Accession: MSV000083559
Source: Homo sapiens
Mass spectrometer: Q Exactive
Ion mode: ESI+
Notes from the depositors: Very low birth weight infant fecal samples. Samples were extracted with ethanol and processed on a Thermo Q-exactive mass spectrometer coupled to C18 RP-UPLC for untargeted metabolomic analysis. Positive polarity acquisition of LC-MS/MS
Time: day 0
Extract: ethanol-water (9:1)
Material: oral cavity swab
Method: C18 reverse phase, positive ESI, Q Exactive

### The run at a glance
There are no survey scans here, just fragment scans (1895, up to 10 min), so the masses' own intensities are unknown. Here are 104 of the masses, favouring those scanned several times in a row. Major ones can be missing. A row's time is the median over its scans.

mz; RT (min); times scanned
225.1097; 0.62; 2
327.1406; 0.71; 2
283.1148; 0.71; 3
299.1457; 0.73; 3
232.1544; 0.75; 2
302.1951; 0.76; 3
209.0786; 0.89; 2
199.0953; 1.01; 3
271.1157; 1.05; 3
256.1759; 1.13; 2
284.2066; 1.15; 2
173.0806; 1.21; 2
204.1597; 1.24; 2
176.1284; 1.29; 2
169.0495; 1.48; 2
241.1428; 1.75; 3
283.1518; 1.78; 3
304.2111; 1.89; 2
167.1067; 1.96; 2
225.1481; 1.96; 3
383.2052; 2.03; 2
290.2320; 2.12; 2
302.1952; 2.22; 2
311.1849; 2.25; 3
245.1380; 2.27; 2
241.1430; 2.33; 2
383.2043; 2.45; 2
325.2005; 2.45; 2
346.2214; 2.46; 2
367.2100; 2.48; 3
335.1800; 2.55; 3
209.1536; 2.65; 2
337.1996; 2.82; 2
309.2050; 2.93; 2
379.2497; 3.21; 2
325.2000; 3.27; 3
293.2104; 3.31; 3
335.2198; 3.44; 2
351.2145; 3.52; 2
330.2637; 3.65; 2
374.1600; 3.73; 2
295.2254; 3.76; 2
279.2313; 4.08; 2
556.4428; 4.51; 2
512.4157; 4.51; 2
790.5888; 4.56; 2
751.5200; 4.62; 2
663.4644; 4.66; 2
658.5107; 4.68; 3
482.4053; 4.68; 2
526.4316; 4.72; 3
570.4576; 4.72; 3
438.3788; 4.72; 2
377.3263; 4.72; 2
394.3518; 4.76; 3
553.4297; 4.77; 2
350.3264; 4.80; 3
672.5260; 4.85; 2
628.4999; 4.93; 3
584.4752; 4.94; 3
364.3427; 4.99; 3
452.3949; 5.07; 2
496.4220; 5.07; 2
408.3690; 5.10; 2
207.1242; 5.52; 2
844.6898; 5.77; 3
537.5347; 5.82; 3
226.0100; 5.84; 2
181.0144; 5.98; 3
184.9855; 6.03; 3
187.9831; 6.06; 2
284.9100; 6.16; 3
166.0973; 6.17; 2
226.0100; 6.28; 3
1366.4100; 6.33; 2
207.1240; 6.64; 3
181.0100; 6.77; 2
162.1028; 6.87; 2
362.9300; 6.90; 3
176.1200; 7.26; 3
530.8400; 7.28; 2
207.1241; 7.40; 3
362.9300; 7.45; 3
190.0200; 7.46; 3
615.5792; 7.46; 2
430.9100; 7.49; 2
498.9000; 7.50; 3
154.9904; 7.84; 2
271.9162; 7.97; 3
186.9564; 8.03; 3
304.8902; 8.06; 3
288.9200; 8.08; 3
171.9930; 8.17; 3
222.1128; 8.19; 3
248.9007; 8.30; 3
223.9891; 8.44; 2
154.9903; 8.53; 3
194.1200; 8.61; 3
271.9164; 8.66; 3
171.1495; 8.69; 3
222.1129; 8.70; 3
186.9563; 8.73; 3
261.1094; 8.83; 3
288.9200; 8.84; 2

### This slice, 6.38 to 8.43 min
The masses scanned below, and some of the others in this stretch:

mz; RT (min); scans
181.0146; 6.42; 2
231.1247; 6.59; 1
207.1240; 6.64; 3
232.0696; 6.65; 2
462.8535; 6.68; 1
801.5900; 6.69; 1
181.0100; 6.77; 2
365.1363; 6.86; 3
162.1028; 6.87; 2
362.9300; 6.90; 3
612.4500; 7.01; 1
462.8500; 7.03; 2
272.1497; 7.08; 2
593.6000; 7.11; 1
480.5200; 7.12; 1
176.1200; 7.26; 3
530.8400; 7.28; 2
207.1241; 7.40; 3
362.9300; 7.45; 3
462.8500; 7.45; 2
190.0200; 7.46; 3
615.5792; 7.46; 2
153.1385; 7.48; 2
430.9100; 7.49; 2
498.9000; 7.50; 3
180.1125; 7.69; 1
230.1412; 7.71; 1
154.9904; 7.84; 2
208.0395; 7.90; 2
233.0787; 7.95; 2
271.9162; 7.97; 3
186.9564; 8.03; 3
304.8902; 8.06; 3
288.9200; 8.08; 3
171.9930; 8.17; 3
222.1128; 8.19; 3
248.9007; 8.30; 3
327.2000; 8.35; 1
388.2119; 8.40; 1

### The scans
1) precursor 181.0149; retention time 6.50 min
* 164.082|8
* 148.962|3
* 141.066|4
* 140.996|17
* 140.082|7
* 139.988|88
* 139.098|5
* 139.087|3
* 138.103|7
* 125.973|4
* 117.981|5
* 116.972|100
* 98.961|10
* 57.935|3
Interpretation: Likely nickel adduct ion: NiC6H9N3+. (p = 0.54)

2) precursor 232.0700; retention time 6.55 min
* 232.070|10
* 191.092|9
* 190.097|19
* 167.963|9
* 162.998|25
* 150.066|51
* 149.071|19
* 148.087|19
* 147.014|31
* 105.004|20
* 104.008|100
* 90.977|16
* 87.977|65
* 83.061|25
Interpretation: Small ions: 83.061 C4H7N2+. No formula scored well. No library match.

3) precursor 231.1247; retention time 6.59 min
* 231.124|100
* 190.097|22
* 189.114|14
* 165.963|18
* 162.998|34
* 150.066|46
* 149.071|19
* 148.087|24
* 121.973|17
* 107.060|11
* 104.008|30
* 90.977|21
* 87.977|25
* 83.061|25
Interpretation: Ion formula probably C12H15N4O+. The call may need more than this one scan.

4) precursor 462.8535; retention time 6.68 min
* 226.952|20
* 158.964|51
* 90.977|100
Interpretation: Likely salt cluster ion: C4H8O10Cl2Na6K+. (p = 0.87)

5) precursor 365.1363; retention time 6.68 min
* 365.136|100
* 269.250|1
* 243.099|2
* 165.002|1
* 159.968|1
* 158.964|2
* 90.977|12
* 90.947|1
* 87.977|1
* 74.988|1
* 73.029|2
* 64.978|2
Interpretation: Ion formula probably C20H22NaO5+. Another ion of the same compound would help confirm this.

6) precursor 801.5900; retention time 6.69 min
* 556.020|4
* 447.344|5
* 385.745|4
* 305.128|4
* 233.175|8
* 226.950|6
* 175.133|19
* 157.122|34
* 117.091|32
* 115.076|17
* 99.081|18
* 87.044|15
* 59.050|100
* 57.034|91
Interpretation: Small ions: 117.091 C6H13O2+, 115.076 C6H11O2+, 87.044 C4H7O2+, 59.050 C3H7O+, 57.034 C3H5O+. No formula scored well. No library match.

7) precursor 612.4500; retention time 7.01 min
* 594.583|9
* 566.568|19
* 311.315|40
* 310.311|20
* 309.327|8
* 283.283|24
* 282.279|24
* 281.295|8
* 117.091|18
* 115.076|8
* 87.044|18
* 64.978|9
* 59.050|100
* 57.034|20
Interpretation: Small ions: 117.091 C6H13O2+, 115.076 C6H11O2+, 87.044 C4H7O2+, 59.050 C3H7O+, 57.034 C3H5O+. No formula scored well. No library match.

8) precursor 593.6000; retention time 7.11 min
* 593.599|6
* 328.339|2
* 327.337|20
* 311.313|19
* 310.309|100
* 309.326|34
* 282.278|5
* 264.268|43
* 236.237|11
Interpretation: C38H77N2O2+; most likely C38H76N2O2 as [M+H]+. No structure assigned. (p = 0.97).
Chance of each structure for C38H76N2O2 [M+H]+:
- CCCCCCCCCCCCCCCCCC(=O)NCCNC(=O)CCCCCCCCCCCCCCCCC, p=43%
- N-(2-aminoethyl)-N-octadecanoyloctadecanamide, CCCCCCCCCCCCCCCCCC(=O)N(CCN)C(=O)CCCCCCCCCCCCCCCCC, p=12%
- other, p=45%
Fragment ions:
- 236.237 C16H30N+
- 264.268 C18H34N+
- 282.278 C18H36NO+
- 309.326 C20H41N2+
- 310.309 C20H40NO+
- 327.337 C20H43N2O+
- 593.599 precursor

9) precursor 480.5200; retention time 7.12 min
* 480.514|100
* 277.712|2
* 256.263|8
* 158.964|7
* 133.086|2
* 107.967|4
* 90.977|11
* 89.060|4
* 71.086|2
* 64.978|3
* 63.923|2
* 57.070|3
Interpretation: Small ions: 89.060 C4H9O2+, 71.086 C5H11+, 57.070 C4H9+. No formula scored well. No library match.

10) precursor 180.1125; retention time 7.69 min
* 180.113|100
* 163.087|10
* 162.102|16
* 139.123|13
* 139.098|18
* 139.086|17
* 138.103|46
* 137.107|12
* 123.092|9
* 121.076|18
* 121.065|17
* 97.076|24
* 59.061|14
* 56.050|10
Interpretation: Ion formula C9H14N3O+; adduct and structure open. (p = 0.99).
Fragment ions:
- 56.050 C3H6N+
- 59.061 C2H7N2+
- 97.076 C5H9N2+
- 121.065 C8H9O+
- 121.076 C7H9N2+
- 123.092 C7H11N2+
- 137.107 C8H13N2+
- 138.103 C7H12N3+
- 139.086 C7H11N2O+
- 162.102 C9H12N3+
- 163.087 C9H11N2O+
- 180.113 precursor

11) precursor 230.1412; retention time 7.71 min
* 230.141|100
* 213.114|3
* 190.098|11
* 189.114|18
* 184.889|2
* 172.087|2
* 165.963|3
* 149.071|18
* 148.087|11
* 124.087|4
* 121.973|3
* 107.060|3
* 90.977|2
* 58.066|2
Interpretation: Ion formula C12H16N5+; adduct and structure open. (p = 0.94).
Fragment ions:
- 58.066 C3H8N+
- 107.060 C6H7N2+
- 124.087 C6H10N3+
- 148.087 C8H10N3+
- 172.087 C10H10N3+
- 189.114 C10H13N4+
- 213.114 C12H13N4+
- 230.141 precursor

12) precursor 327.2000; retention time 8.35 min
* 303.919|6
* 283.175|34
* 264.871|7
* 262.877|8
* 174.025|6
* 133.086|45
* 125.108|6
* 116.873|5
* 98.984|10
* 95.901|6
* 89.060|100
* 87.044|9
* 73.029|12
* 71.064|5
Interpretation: [M+H]+ of C14H30O8: heptaethylene glycol, OCCOCCOCCOCCOCCOCCOCCO, or an isomer much like it. (p = 0.94). Likely class: Organooxygen compounds.
Chance of each structure for C14H30O8 [M+H]+:
- heptaethylene glycol, OCCOCCOCCOCCOCCOCCOCCO, p=48%
- other, p=52%
Fragment ions:
- 73.029 C3H5O2+
- 87.044 C4H7O2+
- 89.060 C4H9O2+
- 133.086 C6H13O3+
- 283.175 C12H27O7+

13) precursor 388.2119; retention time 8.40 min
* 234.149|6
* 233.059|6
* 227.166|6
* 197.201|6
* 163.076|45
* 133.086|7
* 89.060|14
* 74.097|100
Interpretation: Ion formula probably C22H30NO5+. (p = 0.64).
Fragment ions:
- 74.097 C4H12N+
- 163.076 C10H11O2+
- 234.149 C14H20NO2+

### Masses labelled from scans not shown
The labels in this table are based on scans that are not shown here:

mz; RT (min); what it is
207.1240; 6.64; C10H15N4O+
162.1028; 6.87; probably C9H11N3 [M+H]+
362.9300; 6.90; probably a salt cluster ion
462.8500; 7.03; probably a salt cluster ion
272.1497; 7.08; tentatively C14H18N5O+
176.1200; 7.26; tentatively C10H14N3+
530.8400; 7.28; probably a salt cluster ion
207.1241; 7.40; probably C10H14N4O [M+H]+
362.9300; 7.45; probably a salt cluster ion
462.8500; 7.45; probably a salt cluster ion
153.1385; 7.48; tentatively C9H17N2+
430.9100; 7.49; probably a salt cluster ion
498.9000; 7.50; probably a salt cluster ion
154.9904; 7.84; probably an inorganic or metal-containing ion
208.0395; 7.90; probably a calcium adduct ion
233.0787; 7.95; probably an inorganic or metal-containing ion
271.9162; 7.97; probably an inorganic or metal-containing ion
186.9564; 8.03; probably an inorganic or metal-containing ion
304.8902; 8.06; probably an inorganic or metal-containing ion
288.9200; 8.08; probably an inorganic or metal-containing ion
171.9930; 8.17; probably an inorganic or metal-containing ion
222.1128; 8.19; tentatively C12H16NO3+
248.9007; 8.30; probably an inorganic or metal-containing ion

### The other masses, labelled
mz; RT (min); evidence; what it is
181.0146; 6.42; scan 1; probably a nickel adduct ion
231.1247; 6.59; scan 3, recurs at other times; tentatively C12H15N4O+ (perhaps background, or a peak's tail)
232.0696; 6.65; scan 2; no label
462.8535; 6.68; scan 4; probably a salt cluster ion
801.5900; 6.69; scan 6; no label
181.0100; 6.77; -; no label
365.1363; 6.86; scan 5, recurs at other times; tentatively C20H22NaO5+ (perhaps background, or a peak's tail)
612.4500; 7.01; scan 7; no label
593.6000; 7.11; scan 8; probably C38H76N2O2 [M+H]+
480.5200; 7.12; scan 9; no label
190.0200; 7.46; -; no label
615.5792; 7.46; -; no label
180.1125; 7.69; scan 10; C9H14N3O+
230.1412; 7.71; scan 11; C12H16N5+
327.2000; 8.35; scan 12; heptaethylene glycol or an isomer, C14H30O8 [M+H]+, usually a lab contaminant
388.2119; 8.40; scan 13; tentatively C22H30NO5+